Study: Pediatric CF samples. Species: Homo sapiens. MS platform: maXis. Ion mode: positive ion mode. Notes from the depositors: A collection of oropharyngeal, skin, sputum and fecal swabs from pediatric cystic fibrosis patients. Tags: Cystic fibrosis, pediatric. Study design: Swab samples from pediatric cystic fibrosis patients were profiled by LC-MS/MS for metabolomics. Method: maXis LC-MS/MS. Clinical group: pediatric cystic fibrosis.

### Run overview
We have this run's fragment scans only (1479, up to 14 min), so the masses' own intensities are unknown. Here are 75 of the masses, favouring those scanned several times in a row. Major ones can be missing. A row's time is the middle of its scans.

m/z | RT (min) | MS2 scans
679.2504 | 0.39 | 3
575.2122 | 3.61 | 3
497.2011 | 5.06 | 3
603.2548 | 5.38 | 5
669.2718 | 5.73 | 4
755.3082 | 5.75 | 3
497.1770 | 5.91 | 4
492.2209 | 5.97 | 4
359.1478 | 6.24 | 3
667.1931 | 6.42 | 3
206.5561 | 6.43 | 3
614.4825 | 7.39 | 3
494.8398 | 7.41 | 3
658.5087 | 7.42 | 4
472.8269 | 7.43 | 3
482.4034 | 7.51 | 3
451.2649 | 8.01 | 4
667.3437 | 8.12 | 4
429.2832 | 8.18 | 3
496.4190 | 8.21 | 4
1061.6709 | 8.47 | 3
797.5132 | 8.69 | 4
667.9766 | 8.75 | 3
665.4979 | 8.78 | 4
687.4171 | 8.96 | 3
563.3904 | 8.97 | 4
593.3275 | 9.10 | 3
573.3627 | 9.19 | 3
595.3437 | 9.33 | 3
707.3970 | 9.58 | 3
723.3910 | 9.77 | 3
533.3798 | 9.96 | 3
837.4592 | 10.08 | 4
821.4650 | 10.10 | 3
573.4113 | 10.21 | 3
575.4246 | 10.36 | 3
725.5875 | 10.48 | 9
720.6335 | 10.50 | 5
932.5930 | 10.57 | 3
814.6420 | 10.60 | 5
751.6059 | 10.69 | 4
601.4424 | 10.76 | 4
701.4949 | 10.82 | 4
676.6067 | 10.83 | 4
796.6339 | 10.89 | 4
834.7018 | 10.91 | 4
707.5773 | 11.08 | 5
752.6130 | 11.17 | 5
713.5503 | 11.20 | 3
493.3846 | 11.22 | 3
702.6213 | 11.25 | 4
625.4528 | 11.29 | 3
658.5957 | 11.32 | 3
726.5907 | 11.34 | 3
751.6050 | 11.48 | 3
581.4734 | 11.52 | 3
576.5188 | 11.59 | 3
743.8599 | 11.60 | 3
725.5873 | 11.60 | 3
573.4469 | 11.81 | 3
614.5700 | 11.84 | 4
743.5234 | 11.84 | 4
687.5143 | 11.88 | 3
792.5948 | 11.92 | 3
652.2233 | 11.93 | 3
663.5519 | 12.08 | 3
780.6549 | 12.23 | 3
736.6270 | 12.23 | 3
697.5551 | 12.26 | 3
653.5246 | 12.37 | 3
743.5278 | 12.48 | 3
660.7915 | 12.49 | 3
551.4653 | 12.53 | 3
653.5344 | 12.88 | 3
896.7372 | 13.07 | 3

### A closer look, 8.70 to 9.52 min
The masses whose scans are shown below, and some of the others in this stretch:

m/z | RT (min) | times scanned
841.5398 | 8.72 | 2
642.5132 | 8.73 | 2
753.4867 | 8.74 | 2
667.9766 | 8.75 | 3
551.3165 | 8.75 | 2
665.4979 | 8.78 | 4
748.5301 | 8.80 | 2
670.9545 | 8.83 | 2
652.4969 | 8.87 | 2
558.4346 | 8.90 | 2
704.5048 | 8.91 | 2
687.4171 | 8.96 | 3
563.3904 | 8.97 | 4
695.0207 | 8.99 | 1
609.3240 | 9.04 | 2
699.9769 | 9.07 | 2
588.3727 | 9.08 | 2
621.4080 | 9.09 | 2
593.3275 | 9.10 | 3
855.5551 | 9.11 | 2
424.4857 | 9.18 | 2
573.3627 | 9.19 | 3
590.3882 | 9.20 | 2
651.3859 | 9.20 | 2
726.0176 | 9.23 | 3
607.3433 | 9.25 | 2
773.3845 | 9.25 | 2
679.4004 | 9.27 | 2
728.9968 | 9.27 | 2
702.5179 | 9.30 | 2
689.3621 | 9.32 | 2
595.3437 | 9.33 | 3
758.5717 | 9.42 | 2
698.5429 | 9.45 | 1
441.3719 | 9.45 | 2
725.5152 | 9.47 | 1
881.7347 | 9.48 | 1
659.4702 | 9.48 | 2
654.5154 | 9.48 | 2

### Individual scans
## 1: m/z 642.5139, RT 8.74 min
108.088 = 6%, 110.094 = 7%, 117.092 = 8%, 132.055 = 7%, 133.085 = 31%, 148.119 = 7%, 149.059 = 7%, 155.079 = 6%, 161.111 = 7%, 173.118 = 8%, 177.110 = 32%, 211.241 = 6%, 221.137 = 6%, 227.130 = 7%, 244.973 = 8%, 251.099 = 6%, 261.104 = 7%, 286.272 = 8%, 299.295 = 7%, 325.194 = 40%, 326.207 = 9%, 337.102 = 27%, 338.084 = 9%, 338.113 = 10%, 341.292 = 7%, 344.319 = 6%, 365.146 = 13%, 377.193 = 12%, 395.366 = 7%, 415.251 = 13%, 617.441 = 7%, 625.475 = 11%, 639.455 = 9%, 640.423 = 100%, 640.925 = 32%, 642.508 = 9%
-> Best ion formula, uncertain: C33H72NO10+.

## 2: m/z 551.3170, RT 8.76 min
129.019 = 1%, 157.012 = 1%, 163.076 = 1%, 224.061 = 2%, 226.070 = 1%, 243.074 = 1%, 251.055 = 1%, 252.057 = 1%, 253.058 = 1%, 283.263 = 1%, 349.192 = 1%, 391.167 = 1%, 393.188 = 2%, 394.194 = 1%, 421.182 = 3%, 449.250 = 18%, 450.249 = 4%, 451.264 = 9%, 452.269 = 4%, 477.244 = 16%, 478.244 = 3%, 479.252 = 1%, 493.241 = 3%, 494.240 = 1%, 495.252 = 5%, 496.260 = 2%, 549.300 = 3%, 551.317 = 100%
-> Likely formula C28H48O9 ([M+Na]+, ion C28H48NaO9+). Another ion of the same compound would help confirm this. (p = 0.79).
Peak assignments: 251.055 C12H11O6+; 283.263 C18H35O2+; 393.188 C19H30NaO7+ (loss of C9H18O2); 421.182 C20H30NaO8+ (loss of C8H18O); 451.264 C23H40NaO7+ (loss of C5H8O2); 477.244 C24H38NaO8+ (loss of C4H10O); 493.241 C24H38NaO9+ (loss of C4H10); 551.317 C28H48NaO9+ (precursor)

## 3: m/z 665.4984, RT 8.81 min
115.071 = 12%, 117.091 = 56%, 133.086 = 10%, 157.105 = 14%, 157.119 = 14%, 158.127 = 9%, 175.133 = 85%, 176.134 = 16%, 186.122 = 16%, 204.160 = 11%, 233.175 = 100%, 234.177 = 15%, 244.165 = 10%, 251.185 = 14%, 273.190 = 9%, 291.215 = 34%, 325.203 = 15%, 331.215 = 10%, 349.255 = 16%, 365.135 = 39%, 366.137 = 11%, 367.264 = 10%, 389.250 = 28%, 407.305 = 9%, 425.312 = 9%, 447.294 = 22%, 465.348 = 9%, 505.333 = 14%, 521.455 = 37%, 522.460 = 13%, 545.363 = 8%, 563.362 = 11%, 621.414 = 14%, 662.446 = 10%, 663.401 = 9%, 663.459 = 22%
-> By mass alone: 133.086 C6H13O3+, 117.091 C6H13O2+.

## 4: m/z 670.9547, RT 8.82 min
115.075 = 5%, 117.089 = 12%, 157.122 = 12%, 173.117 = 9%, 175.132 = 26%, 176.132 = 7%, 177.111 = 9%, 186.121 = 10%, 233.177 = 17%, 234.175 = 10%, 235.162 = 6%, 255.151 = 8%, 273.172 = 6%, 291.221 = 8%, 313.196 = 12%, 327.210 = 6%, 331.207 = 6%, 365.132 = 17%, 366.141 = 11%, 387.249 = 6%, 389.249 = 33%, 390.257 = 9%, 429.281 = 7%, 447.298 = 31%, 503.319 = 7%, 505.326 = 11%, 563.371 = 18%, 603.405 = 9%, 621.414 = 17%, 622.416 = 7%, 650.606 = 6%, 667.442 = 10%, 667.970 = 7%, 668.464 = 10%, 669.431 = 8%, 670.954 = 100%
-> By mass alone: 173.117 C9H17O3+, 157.122 C9H17O2+.

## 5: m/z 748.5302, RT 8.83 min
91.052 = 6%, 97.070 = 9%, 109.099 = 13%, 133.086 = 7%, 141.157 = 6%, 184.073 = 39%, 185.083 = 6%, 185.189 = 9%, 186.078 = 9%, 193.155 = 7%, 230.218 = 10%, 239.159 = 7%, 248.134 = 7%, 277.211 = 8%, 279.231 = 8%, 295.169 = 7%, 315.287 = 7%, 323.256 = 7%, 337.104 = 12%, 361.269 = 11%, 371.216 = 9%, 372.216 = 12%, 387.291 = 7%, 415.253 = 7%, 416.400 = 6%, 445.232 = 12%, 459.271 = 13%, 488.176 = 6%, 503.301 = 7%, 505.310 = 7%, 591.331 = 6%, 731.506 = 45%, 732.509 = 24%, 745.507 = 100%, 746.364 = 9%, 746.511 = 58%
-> Ranked ion formulas (unconfirmed): C38H74N3O11+, score 0.28. Neutral losses: NH3 to 731.506. By mass alone: 133.086 C6H13O3+.

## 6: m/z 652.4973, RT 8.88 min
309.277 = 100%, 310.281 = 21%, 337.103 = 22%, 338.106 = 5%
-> [M+NH4]+ of C34H66O10; a weak lead is CCCCCCCCC=CCCCCCCCC(=O)OCCOCCOCCOCCOCCOCCOCCOCCO or something close to it. (p = 0.59). Class: Fatty Acyls.
Peak assignments: 309.277 C20H37O2+

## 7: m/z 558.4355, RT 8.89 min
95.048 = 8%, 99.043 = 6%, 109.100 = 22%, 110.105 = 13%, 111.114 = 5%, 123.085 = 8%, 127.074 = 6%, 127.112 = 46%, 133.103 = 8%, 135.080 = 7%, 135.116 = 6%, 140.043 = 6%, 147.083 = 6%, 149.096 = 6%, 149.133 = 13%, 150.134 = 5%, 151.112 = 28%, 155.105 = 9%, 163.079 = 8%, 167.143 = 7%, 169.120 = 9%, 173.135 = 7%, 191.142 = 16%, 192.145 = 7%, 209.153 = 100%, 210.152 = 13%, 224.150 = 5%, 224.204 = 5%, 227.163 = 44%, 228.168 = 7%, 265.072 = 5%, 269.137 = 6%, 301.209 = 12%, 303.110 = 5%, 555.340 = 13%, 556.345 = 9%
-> Best ion formula, uncertain: C31H60NO7+. (p = 0.57).
Peak assignments: 99.043 C5H7O2+; 109.100 C8H13+; 127.074 C7H11O2+; 127.112 C8H15O+; 135.080 C9H11O+; 135.116 C10H15+; 149.096 C10H13O+; 151.112 C10H15O+; 167.143 C11H19O+; 191.142 C13H19O+; 209.153 C13H21O2+; 224.150 C9H22NO5+; 227.163 C13H23O3+; 269.137 C14H21O5+

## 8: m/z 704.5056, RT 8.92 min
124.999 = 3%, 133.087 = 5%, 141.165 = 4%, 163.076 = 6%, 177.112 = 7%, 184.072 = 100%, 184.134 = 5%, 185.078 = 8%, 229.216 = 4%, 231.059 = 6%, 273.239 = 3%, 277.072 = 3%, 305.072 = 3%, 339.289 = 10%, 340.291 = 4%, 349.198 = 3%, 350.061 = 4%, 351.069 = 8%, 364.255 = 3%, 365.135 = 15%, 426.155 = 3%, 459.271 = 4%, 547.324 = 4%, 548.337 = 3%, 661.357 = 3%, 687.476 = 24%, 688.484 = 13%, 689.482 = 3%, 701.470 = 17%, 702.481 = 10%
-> Ranked ion formulas (unconfirmed): C39H71NNaO8+, score 0.18.

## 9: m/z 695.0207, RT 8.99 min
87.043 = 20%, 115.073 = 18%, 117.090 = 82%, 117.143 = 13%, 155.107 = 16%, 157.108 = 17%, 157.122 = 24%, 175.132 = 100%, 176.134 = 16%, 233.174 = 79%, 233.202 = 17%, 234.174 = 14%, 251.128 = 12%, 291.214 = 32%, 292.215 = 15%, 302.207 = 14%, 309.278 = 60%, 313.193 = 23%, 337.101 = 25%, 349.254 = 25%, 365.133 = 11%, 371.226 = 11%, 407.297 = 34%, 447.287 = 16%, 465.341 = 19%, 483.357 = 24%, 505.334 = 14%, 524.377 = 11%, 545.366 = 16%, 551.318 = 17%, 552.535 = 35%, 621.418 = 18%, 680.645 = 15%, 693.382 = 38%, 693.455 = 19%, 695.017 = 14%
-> By mass alone: 157.122 C9H17O2+, 155.107 C9H15O2+.

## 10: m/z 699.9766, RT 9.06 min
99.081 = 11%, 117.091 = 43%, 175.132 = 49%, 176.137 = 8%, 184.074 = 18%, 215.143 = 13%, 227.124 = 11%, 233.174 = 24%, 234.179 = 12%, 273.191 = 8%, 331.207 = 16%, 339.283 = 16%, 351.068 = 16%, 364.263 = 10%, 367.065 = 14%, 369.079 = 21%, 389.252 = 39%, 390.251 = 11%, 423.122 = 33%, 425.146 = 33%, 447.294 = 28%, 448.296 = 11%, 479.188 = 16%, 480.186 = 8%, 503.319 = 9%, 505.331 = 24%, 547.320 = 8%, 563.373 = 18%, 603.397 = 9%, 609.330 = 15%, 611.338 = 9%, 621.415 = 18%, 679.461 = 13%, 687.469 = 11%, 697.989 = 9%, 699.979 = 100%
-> By mass alone: 117.091 C6H13O2+, 99.081 C6H11O+.

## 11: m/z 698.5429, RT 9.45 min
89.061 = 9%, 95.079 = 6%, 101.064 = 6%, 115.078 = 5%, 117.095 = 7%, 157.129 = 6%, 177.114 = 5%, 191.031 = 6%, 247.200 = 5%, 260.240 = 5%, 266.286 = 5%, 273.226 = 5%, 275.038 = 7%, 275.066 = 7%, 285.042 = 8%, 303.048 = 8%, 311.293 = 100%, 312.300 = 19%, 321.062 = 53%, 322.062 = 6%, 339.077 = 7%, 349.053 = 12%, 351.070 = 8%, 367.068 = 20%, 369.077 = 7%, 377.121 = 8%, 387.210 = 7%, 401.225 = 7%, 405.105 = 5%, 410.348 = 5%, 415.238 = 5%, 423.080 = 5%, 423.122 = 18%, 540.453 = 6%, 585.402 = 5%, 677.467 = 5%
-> Best ion formula, uncertain: C36H76NO11+. A better scan would help confirm this.

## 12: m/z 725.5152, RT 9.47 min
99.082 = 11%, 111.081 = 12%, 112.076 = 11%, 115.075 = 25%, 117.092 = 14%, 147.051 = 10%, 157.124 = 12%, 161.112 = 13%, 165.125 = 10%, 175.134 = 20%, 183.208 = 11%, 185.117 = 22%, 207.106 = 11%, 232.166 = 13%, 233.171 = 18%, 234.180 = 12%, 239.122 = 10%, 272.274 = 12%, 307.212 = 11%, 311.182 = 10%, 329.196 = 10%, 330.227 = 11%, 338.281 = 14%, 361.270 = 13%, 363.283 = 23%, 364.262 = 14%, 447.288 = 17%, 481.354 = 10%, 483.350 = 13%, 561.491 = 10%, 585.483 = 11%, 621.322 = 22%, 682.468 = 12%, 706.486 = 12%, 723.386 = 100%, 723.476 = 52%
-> By mass alone: 117.092 C6H13O2+, 112.076 C6H10NO+.

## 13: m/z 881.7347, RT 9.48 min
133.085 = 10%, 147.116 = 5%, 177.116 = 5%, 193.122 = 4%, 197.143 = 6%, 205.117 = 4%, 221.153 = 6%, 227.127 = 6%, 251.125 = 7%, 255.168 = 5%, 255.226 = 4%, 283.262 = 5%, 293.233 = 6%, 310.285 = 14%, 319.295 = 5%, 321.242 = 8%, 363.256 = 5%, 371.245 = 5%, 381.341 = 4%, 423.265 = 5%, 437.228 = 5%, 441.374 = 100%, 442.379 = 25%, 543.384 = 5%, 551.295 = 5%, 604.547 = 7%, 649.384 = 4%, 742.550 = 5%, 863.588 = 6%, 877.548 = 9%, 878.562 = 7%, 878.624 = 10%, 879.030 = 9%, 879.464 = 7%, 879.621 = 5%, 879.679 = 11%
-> Best ion formula, uncertain: C60H97O4+. A better scan would help confirm this.

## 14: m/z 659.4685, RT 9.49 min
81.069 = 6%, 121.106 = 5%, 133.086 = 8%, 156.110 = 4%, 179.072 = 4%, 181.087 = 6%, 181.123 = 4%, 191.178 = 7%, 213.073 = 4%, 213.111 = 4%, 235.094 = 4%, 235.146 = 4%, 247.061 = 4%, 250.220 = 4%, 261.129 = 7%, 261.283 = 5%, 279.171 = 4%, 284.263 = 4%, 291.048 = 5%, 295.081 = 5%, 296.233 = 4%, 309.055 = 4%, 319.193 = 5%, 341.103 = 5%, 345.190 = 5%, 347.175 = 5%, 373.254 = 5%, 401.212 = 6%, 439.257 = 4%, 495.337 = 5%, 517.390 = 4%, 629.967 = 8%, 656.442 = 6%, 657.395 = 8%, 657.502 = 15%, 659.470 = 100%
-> Best ion formula, uncertain: C34H68NaO10+. Another ion of the same compound would help confirm this.

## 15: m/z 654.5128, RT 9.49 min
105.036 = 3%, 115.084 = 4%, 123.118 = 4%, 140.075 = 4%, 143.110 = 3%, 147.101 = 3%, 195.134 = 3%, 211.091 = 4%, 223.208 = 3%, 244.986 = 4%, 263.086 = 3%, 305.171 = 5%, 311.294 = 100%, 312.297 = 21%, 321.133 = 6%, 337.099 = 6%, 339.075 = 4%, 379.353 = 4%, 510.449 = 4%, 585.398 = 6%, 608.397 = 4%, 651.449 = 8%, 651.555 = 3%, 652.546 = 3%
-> Best ion formula, uncertain: C34H72NO10+. (p = 0.69).
Peak assignments: 311.294 C20H39O2+
Structure candidates for C34H68O10 [M+NH4]+, most likely first: CCCCCCCCCCCCCCCCCC(=O)OCCOCCOCCOCCOCCOCCOCCOCCO: 0.38; not listed: 0.62

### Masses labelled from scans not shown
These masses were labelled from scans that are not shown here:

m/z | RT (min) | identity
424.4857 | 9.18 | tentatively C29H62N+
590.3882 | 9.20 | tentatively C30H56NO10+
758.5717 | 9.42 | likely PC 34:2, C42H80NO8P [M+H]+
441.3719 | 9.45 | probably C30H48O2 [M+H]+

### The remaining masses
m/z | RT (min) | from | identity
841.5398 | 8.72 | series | probably an ethoxylated polymer, one of a series 44.026 Da apart in neutral mass
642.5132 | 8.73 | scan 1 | tentatively C33H72NO10+
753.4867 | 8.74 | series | probably an ethoxylated polymer, one of a series 44.026 Da apart in neutral mass
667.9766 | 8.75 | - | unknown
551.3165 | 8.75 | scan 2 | probably C28H48O9 [M+Na]+
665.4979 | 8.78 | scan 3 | unknown
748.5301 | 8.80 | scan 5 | unknown
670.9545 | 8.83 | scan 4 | unknown
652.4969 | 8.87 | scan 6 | tentatively CCCCCCCCC=CCCCCCCCC(=O)OCCOCCOCCOCCOCCOCCOCCOCCO or an isomer, C34H66O10 [M+NH4]+, usually a lab contaminant
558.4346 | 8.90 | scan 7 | tentatively C31H60NO7+
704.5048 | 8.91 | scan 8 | unknown
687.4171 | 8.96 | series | probably an ethoxylated polymer, one of a series 44.026 Da apart in neutral mass
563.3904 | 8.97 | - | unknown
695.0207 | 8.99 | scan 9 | unknown
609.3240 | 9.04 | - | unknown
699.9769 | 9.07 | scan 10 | unknown
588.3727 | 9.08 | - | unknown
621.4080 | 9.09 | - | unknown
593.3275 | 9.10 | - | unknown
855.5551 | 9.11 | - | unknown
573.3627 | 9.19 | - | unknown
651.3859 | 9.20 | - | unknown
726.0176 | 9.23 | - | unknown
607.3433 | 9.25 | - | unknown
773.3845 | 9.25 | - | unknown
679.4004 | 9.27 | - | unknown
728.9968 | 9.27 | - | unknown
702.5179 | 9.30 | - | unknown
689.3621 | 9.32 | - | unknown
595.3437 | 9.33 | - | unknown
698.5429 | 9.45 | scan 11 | tentatively C36H76NO11+
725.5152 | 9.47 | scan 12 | unknown
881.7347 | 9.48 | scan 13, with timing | probably [2M+H]+ of the molecule that gives 441.3719 (C30H48O2)
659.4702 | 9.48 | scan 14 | tentatively C34H68NaO10+
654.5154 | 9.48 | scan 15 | tentatively C34H72NO10+

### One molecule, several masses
- At 9.45 min, 2 masses probably come from one molecule, C30H48O2: 441.3719 [M+H]+ and 881.7347 [2M+H]+.